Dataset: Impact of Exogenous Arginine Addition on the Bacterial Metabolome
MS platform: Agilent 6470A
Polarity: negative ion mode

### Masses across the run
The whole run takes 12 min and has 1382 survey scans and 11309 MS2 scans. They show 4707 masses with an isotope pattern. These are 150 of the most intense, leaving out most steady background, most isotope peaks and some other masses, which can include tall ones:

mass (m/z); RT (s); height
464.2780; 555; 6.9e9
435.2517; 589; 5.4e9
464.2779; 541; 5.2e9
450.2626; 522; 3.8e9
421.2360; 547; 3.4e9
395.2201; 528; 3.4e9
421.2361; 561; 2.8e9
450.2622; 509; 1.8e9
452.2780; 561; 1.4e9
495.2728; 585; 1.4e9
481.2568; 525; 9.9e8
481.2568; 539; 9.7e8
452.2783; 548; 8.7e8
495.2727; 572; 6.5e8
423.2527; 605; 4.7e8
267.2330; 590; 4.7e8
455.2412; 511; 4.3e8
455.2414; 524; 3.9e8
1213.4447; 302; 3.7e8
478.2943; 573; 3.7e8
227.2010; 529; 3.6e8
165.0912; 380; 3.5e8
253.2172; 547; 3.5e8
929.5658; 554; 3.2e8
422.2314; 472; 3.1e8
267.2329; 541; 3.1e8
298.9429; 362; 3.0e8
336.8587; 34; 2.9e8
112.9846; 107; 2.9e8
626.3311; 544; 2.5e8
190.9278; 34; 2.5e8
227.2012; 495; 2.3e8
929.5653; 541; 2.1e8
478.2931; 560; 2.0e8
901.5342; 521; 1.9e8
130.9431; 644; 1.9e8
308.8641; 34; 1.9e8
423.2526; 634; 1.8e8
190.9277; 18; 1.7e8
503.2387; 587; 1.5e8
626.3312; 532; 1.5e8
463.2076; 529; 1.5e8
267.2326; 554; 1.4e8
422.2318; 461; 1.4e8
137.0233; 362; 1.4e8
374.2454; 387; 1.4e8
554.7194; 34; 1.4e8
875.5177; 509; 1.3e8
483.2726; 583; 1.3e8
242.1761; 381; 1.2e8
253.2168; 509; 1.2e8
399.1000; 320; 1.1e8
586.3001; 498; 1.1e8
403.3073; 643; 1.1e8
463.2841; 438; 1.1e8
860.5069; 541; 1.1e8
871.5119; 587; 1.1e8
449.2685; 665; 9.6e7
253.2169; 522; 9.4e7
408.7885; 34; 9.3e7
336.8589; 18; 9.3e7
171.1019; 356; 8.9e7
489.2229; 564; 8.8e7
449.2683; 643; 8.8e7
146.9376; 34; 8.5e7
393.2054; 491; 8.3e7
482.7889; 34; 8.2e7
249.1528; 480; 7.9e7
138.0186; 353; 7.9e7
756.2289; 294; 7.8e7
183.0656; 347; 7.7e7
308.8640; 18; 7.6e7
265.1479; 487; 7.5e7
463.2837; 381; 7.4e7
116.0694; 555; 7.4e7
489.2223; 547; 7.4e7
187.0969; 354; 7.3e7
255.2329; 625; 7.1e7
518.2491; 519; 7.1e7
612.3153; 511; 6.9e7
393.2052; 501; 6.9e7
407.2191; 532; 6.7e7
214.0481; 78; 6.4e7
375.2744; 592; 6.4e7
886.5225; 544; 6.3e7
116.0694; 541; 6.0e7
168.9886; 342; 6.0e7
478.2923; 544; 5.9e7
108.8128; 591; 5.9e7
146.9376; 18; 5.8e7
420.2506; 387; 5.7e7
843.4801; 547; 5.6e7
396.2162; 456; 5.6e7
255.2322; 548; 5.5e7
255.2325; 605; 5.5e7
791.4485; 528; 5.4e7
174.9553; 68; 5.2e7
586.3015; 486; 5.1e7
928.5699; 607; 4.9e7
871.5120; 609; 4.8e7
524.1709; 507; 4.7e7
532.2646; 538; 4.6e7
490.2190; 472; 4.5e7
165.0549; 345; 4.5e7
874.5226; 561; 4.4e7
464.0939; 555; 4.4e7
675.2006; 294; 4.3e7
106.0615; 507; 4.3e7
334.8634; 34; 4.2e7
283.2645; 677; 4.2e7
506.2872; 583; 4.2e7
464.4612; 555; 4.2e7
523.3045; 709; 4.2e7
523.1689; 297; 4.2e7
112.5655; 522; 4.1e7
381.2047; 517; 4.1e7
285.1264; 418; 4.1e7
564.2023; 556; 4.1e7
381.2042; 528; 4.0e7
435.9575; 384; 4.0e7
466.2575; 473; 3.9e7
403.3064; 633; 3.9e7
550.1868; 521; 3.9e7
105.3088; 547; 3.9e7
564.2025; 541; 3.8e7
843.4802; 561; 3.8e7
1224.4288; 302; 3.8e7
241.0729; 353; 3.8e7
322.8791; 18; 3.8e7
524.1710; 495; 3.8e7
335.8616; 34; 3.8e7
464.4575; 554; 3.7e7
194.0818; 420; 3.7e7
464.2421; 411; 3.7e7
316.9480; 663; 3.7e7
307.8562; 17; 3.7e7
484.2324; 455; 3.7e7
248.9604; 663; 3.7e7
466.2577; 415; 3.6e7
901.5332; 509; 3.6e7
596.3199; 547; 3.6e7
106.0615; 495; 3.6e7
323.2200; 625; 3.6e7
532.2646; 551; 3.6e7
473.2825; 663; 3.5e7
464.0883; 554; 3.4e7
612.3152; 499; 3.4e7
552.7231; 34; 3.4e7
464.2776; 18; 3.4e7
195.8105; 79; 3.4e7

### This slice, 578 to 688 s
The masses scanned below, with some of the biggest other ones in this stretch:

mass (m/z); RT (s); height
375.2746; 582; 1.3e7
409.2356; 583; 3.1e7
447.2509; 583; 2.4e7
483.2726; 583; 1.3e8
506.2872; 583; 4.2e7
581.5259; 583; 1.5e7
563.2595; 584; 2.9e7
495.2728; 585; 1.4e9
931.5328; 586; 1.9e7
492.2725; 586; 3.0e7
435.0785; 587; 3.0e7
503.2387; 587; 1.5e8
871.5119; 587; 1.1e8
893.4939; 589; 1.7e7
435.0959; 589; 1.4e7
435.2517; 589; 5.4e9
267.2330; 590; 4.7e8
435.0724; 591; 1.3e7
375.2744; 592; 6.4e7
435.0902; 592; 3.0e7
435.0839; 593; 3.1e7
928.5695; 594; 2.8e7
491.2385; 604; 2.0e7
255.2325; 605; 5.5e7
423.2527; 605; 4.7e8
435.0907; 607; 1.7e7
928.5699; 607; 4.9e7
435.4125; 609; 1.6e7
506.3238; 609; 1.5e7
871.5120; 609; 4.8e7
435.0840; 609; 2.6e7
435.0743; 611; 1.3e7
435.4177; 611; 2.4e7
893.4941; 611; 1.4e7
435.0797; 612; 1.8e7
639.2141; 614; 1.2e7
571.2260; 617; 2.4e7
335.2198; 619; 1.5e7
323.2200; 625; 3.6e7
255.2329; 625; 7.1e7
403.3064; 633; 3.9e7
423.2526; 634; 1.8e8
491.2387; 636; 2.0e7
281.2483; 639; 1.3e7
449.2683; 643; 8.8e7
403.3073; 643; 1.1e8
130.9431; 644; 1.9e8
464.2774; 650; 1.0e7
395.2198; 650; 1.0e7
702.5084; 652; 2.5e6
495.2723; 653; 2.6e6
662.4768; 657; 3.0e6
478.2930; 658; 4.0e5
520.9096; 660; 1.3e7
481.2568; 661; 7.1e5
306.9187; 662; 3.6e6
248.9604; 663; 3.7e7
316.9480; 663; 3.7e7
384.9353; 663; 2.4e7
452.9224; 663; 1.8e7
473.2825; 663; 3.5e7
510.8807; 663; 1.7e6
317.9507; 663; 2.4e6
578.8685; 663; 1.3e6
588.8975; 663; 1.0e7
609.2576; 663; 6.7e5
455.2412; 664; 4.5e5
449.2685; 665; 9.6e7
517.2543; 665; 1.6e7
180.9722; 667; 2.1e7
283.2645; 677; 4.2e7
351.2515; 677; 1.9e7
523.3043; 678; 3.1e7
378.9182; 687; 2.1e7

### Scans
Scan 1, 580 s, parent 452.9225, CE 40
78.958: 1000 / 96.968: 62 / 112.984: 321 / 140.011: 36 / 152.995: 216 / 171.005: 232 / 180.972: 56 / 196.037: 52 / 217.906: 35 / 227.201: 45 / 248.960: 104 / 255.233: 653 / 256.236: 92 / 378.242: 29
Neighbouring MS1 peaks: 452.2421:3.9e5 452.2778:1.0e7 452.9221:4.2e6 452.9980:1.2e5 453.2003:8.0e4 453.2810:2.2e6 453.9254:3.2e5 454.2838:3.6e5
Likely inorganic or metal-containing ion. This scan alone may not settle the call. The spectrum may be mixed.

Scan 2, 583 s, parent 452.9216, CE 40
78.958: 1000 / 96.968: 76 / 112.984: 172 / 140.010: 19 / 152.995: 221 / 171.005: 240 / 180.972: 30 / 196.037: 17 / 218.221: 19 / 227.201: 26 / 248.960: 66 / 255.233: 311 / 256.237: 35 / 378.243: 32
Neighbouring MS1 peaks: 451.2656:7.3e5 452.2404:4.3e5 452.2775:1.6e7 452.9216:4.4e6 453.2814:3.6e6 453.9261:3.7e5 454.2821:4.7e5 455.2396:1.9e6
Likely inorganic or metal-containing ion. This scan alone may not settle the call. The spectrum may be mixed.

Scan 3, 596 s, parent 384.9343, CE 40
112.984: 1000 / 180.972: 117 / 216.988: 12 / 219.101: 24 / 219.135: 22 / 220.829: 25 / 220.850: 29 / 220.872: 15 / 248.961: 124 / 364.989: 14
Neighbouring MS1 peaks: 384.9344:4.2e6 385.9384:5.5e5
Probably not a sample metabolite as such: salt cluster ion, C6O6F9Na2-.

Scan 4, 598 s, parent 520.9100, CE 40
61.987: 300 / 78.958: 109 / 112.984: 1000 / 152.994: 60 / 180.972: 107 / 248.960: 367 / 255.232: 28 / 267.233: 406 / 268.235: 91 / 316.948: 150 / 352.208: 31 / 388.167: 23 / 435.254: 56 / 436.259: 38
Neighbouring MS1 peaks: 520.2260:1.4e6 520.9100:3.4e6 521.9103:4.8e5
Likely inorganic or metal-containing ion.

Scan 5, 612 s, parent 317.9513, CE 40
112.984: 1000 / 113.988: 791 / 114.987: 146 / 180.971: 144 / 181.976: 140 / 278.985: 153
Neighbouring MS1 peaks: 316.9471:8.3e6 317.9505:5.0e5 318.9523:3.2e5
Likely inorganic or metal-containing ion. This scan alone may not settle the call.

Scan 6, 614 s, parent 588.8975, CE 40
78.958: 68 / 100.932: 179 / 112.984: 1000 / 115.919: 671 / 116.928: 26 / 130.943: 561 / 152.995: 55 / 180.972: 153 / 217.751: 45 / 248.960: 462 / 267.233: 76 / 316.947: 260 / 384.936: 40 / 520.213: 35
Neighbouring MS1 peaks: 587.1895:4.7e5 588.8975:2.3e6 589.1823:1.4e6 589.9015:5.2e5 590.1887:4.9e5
Likely inorganic or metal-containing ion.

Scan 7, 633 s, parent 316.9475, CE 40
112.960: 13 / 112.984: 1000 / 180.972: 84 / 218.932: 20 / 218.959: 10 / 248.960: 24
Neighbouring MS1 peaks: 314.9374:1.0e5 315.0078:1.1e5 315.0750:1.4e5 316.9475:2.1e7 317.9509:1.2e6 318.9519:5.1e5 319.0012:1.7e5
Probably not a sample metabolite as such: salt cluster ion, C5HO6F6Na2-. May be an in-source fragment.

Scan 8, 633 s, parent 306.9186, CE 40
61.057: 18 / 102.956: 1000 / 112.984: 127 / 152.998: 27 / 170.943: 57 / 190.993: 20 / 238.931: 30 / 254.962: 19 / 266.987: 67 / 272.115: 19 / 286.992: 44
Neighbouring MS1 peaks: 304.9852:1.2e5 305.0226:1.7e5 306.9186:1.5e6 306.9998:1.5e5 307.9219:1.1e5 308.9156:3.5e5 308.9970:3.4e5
Likely inorganic or metal-containing ion.

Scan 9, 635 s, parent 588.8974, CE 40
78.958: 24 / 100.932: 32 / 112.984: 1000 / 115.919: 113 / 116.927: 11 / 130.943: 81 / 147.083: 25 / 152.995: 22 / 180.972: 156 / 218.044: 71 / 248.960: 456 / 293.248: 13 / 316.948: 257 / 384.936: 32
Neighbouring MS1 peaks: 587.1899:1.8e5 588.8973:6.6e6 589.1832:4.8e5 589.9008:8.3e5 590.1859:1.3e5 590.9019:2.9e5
Likely inorganic or metal-containing ion.

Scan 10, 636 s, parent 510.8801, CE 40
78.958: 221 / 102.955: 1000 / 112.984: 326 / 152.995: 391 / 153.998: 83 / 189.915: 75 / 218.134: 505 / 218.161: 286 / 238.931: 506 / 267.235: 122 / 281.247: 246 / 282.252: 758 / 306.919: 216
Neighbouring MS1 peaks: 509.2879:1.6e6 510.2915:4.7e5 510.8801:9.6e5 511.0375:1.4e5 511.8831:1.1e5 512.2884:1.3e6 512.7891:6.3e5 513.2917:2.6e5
Likely inorganic or metal-containing ion.

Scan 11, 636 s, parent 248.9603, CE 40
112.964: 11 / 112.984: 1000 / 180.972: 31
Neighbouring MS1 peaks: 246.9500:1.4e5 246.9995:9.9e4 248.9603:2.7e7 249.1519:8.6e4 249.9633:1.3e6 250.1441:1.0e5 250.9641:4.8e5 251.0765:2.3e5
Ion formula probably C10H2O6P-. May be an in-source fragment. Much of the strong signal is not assigned to this ion.

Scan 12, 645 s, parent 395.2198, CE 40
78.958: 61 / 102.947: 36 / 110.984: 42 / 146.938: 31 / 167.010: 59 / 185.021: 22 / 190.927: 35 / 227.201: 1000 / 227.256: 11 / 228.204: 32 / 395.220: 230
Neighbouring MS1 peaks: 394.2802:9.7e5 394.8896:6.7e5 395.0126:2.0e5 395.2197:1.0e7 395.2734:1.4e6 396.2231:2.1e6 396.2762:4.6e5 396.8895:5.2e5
Likely formula C18H37O7P ([M-H]-, ion C18H36O7P-). Likely class: Glycerophospholipids.
Ranked candidates for C18H37O7P [M-H]-:
0.14 CCCCCCCCCCCCCC(=O)OCC(O)COP(=O)(O)OC (in silico)
0.05 (2-methoxy-3-phosphonooxypropyl) tetradecanoate, CCCCCCCCCCCCCC(=O)OCC(COP(=O)(O)O)OC
0.04 CCCCCCCCCCCCCC(=O)OC(CO)COP(=O)(O)OC (in silico)
0.77 not listed
Peaks:
78.958 O3P-
110.984 CH4O4P-
167.010 C4H8O5P-
227.201 C14H27O2-
395.220 C18H36O7P- (precursor)

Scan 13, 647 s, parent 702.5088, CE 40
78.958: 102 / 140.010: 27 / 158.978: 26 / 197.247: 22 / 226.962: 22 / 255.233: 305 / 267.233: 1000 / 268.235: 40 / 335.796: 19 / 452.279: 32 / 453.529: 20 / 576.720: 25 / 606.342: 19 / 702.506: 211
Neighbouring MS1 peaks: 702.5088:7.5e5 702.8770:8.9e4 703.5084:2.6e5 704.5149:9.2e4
The fragments point to phosphatidylethanolamine: PE 16:0_17:1, C38H74NO8P, [M-H]-. Chain lengths come from the fragments; sn-positions and double-bond positions are open.
Peaks:
78.958 O3P-
255.233 C16H31O2-
267.233 C17H31O2-
702.506 C38H73NO8P- (precursor)

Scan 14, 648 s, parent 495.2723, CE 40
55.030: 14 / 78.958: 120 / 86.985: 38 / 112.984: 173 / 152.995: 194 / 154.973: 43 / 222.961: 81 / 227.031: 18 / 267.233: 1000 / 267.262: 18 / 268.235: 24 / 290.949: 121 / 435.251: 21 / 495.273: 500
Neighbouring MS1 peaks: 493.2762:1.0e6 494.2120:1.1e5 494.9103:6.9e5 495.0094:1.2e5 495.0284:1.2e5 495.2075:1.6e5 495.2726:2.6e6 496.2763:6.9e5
lysophosphatidylglycerol; LPG 17:1; C23H45O9P; [M-H]-.
Peaks:
78.958 O3P-
152.995 C3H6O5P-
267.233 C17H31O2-
495.273 C23H44O9P- (precursor)

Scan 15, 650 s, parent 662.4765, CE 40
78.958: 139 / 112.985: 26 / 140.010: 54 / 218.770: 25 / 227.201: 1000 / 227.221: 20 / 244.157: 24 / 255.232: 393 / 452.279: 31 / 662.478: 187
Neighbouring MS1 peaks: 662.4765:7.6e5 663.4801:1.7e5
PE 14:0_16:0, C35H70NO8P, [M-H]-; phosphatidylethanolamine by its class-specific fragments.
Peaks:
78.958 O3P-
227.201 C14H27O2-
255.232 C16H31O2-
662.478 C35H69NO8P- (precursor)

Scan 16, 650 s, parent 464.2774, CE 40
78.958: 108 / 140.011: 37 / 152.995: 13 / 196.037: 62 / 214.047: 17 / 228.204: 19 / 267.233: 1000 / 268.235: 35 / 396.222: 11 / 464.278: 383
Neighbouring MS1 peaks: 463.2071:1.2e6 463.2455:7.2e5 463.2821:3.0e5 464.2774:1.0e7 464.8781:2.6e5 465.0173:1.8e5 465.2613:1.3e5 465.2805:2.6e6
LPE 17:1, C22H44NO7P, [M-H]-; lysophosphatidylethanolamine by its class-specific fragments.
Peaks:
78.958 O3P-
196.037 C5H11NO5P-
267.233 C17H31O2-
464.278 C22H43NO7P- (precursor)

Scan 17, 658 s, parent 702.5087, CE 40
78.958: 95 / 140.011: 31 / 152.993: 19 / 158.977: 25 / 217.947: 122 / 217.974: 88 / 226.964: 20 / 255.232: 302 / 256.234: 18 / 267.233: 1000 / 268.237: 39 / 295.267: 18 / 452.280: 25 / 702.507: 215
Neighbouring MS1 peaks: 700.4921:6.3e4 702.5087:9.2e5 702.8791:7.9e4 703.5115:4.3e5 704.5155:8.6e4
Fragments are those of a phosphatidylethanolamine. Mass fits PE 16:0_17:1, C38H74NO8P, as [M-H]-. Double-bond positions are not determined.
Peaks:
78.958 O3P-
255.232 C16H31O2-
267.233 C17H31O2-
702.507 C38H73NO8P- (precursor)

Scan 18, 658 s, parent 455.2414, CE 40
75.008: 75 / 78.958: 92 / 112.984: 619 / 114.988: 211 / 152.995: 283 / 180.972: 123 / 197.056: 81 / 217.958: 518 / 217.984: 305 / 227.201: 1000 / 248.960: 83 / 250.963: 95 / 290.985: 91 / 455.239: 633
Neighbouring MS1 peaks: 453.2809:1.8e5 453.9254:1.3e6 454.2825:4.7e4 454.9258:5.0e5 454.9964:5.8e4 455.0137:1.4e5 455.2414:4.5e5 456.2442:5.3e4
Ion formula probably C20H40O9P-. The spectrum may be mixed.

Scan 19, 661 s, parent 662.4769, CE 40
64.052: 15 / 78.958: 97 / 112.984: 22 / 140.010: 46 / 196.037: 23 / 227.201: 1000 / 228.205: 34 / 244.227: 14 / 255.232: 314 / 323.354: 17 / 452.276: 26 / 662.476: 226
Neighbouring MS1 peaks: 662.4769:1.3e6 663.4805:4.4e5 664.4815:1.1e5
The fragments point to phosphatidylethanolamine: PE 14:0_16:0, C35H70NO8P, [M-H]-.
Peaks:
78.958 O3P-
140.010 C2H7NO4P-
227.201 C14H27O2-
255.232 C16H31O2-
662.476 C35H69NO8P- (precursor)

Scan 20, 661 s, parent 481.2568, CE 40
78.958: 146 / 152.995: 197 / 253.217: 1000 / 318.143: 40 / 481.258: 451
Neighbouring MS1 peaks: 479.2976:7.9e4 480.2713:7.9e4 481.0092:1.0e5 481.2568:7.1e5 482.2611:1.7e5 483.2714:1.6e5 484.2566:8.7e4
The ion is C22H42O9P-. Likely class: Glycerophospholipids.
Peaks:
78.958 O3P-
152.995 C3H6O5P-
253.217 C16H29O2-
481.258 C22H42O9P- (precursor)

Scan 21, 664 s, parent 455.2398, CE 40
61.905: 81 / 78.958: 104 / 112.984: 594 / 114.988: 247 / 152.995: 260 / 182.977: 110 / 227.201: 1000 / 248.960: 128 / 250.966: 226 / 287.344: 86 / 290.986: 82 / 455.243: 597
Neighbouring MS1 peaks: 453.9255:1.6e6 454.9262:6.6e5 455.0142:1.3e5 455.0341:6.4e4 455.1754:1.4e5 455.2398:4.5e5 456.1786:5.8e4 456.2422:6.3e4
The ion is C20H40O9P-. Likely class: Glycerophospholipids.
Peaks:
78.958 O3P-
152.995 C3H6O5P-
227.201 C14H27O2-
455.243 C20H40O9P- (precursor)

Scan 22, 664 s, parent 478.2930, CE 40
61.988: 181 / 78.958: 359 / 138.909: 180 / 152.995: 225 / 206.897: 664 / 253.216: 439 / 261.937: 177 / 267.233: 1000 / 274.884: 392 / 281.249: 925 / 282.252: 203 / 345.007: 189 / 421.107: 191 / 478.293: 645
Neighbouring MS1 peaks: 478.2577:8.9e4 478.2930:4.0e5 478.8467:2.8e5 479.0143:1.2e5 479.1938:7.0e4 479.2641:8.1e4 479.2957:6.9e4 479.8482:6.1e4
The ion is C23H45NO7P-. Likely class: Glycerophospholipids.
Peaks:
78.958 O3P-
152.995 C3H6O5P-
253.216 C16H29O2-
267.233 C17H31O2-
281.249 C18H33O2-
478.293 C23H45NO7P- (precursor)

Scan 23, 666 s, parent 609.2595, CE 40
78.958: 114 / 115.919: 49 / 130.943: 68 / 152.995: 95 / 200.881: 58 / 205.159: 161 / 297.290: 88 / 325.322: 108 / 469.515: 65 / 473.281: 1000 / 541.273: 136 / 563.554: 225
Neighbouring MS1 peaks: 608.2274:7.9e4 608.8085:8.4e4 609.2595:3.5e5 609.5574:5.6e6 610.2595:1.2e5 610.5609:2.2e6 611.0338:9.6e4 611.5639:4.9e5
Ion formula probably C25H45F3O11P-. Another ion of the same compound would help confirm this. The spectrum may be mixed.
Peaks:
78.958 O3P-
473.281 C22H44F2O6P-

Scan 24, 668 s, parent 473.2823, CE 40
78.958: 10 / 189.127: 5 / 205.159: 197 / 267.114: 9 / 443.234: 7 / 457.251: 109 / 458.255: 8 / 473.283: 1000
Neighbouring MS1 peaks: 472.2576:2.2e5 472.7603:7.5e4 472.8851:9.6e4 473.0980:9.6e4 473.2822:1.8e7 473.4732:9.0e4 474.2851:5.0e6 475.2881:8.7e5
Likely formula C28H43O4P ([M-H]-, ion C28H42O4P-).
Ranked candidates for C28H43O4P [M-H]-:
0.44 bis(2,4-ditert-butylphenyl) hydrogen phosphate, CC(C)(C)c1ccc(OP(=O)(O)Oc2ccc(C(C)(C)C)cc2C(C)(C)C)c(C(C)(C)C)c1
0.11 bis(3,5-ditert-butyl-4-hydroxyphenyl)phosphinic acid, CC(C)(C)c1cc(P(=O)(O)c2cc(C(C)(C)C)c(O)c(C(C)(C)C)c2)cc(C(C)(C)C)c1O
0.04 bis(3,5-ditert-butylphenyl) hydrogen phosphate, CC(C)(C)c1cc(OP(=O)(O)Oc2cc(C(C)(C)C)cc(C(C)(C)C)c2)cc(C(C)(C)C)c1
0.41 not listed
Peaks:
78.958 O3P-
205.159 C14H21O-
267.114 C14H20O3P-
457.251 C27H38O4P-
473.283 C28H42O4P- (precursor)

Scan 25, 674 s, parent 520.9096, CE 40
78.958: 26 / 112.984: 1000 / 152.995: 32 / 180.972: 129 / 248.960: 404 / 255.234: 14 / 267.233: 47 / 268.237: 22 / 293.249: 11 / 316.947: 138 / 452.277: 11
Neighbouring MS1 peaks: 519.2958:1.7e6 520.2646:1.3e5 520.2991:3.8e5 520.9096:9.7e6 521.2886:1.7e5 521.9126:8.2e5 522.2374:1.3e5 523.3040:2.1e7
This mass peaks at the same time as that of scan 11, and together they fit one molecule, C10H3O6P, as [M-H]- there and [2M+Na-2H]- here. Going by this scan only: Likely inorganic or metal-containing ion.

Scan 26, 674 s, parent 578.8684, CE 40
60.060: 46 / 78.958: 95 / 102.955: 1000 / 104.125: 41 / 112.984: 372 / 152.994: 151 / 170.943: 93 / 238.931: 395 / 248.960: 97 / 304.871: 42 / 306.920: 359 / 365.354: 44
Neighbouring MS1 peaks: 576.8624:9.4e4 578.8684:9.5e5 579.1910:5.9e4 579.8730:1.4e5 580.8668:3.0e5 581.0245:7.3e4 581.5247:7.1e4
Likely inorganic or metal-containing ion.

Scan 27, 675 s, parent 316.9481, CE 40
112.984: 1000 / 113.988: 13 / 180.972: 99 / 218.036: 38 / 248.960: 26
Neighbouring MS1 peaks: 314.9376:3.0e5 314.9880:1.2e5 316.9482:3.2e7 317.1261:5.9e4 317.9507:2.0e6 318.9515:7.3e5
This mass peaks at the same time as that of scan 11, and together they fit one molecule, C10H3O6P, as [M-H]- there and [M-H+HCOONa]- here. Without that clue: Probably not a sample metabolite as such: salt cluster ion, C5HO6F6Na2-.

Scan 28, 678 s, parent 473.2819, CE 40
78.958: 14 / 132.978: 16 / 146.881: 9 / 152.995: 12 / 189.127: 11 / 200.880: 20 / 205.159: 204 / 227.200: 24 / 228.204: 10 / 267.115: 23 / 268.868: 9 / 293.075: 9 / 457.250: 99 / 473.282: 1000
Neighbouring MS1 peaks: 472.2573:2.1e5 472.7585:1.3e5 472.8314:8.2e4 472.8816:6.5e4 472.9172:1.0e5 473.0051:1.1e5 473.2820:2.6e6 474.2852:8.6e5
Likely formula C28H43O4P ([M-H]-, ion C28H42O4P-).
Ranked candidates for C28H43O4P [M-H]-:
0.44 bis(2,4-ditert-butylphenyl) hydrogen phosphate, CC(C)(C)c1ccc(OP(=O)(O)Oc2ccc(C(C)(C)C)cc2C(C)(C)C)c(C(C)(C)C)c1
0.11 bis(3,5-ditert-butyl-4-hydroxyphenyl)phosphinic acid, CC(C)(C)c1cc(P(=O)(O)c2cc(C(C)(C)C)c(O)c(C(C)(C)C)c2)cc(C(C)(C)C)c1O
0.04 bis(3,5-ditert-butylphenyl) hydrogen phosphate, CC(C)(C)c1cc(OP(=O)(O)Oc2cc(C(C)(C)C)cc(C(C)(C)C)c2)cc(C(C)(C)C)c1
0.41 not listed
Peaks:
78.958 O3P-
189.127 C13H17O-
205.159 C14H21O-
267.115 C14H20O3P-
457.250 C27H38O4P-
473.282 C28H42O4P- (precursor)

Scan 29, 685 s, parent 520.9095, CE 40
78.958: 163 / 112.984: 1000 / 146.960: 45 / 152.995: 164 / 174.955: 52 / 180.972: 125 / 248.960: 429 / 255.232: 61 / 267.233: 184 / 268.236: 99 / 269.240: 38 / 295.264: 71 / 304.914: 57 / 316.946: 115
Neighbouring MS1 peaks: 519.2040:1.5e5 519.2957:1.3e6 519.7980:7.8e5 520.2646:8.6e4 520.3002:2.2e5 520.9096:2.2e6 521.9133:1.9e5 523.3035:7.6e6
This mass peaks at the same time as that of scan 11, and the two masses fit one molecule, C10H3O6P, as [M-H]- there and [2M+Na-2H]- here. From this scan alone: Likely inorganic or metal-containing ion.

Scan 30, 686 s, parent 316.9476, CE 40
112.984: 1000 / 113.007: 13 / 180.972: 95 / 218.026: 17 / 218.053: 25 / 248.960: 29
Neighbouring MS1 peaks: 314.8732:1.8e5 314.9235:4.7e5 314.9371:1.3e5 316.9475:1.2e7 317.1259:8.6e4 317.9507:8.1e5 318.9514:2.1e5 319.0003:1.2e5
This mass peaks at the same time as that of scan 11, and together they fit one molecule, C10H3O6P, as [M-H]- there and [M-H+HCOONa]- here. From this scan alone: Probably not a sample metabolite as such: salt cluster ion, C5HO6F6Na2-.

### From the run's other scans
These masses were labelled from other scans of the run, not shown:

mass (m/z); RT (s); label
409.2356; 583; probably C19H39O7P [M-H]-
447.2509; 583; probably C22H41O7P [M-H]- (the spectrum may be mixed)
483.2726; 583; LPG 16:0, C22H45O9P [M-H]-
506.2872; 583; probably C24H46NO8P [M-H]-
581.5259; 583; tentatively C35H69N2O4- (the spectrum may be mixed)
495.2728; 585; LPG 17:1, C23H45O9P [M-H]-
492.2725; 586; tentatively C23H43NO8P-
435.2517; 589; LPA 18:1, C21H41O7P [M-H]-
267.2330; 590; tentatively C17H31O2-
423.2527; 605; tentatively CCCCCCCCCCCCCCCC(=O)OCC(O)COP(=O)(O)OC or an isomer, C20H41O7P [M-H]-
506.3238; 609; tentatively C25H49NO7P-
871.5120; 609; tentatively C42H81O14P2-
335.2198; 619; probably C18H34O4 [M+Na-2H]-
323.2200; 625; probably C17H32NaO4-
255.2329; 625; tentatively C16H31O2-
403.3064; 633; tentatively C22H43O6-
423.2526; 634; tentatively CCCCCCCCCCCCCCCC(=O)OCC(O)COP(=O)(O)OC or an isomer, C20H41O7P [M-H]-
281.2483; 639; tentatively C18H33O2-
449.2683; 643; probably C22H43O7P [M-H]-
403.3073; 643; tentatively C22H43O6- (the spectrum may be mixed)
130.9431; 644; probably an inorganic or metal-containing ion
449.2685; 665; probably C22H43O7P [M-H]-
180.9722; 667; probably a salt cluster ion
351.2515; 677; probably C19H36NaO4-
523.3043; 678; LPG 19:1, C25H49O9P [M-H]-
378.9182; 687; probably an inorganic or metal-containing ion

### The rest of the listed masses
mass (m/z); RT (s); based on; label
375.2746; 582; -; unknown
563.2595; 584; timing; probably [M-H+HCOONa]- of the molecule that gives 495.2728 (LPG 17:1)
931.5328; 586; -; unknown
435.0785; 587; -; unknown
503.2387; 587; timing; probably [M-H+HCOONa]- of the molecule that gives 435.2517 (LPA 18:1)
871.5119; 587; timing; probably [2M-H]- of the molecule that gives 435.2517 (LPA 18:1)
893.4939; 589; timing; probably [2M+Na-2H]- of the molecule that gives 435.2517 (LPA 18:1)
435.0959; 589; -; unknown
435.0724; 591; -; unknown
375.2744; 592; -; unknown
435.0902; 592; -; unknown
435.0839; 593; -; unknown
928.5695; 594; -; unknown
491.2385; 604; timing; probably [M-H+HCOONa]- of the molecule that gives 423.2527 (tentatively CCCCCCCCCCCCCCCC(=O)OCC(O)COP(=O)(O)OC or an isomer)
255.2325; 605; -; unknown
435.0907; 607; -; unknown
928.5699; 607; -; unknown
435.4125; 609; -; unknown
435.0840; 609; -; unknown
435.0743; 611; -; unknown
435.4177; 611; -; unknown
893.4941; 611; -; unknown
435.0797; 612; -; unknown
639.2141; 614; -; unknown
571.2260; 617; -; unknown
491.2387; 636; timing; probably [M-H+HCOONa]- of the molecule that gives 423.2526 (tentatively CCCCCCCCCCCCCCCC(=O)OCC(O)COP(=O)(O)OC or an isomer)
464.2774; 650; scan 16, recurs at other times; LPE 17:1, C22H44NO7P [M-H]- (perhaps background, or a peak's tail)
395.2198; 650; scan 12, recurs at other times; probably C18H37O7P [M-H]- (perhaps background, or a peak's tail)
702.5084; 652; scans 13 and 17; PE 16:0_17:1, C38H74NO8P [M-H]-
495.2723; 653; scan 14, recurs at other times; LPG 17:1, C23H45O9P [M-H]- (perhaps background, or a peak's tail)
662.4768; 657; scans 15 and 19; PE 14:0_16:0, C35H70NO8P [M-H]-
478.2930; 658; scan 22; C23H45NO7P-
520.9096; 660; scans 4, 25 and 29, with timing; probably [2M+Na-2H]- of the molecule that gives 248.9604 (tentatively C10H3O6P)
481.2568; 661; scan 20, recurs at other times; C22H42O9P- (perhaps background, or a peak's tail)
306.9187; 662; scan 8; probably an inorganic or metal-containing ion
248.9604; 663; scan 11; tentatively C10H2O6P- (the spectrum may be mixed), which with 316.9480 and 520.9096 fits [M-H]- of C10H3O6P
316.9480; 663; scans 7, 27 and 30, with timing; probably [M-H+HCOONa]- of the molecule that gives 248.9604 (tentatively C10H3O6P)
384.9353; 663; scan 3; probably a salt cluster ion
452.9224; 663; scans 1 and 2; probably an inorganic or metal-containing ion
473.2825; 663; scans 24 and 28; probably C28H43O4P [M-H]-
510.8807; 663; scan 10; probably an inorganic or metal-containing ion
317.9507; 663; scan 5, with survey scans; probably an isotope peak of 316.9480
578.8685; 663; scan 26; probably an inorganic or metal-containing ion
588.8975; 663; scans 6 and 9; probably an inorganic or metal-containing ion
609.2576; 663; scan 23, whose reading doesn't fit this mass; unknown
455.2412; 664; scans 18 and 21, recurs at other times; tentatively C20H40O9P- (the spectrum may be mixed) (perhaps background, or a peak's tail)
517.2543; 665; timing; probably [M-H+HCOONa]- of the molecule that gives 449.2685 (C22H43O7P)
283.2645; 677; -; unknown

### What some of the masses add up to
- At 585 s, 2 masses probably come from one molecule, LPG 17:1 (C23H45O9P): 495.2728 [M-H]- and 563.2595 [M-H+HCOONa]-.
- At 589 s, 4 masses probably come from one molecule, LPA 18:1 (C21H41O7P): 435.2517 [M-H]-, 503.2387 [M-H+HCOONa]-, 871.5119 [2M-H]- and 893.4939 [2M+Na-2H]-.
- At 605 s, 2 masses probably come from one molecule, tentatively CCCCCCCCCCCCCCCC(=O)OCC(O)COP(=O)(O)OC or an isomer (C20H41O7P): 423.2527 [M-H]- and 491.2385 [M-H+HCOONa]-.
- At 634 s, 2 masses probably come from one molecule, tentatively CCCCCCCCCCCCCCCC(=O)OCC(O)COP(=O)(O)OC or an isomer (C20H41O7P): 423.2526 [M-H]- and 491.2387 [M-H+HCOONa]-.
- At 663 s, 3 masses probably come from one molecule, C10H3O6P: 248.9604 [M-H]-, 316.9480 [M-H+HCOONa]- and 520.9096 [2M+Na-2H]-.
- At 665 s, 2 masses probably come from one molecule, C22H43O7P: 449.2685 [M-H]- and 517.2543 [M-H+HCOONa]-.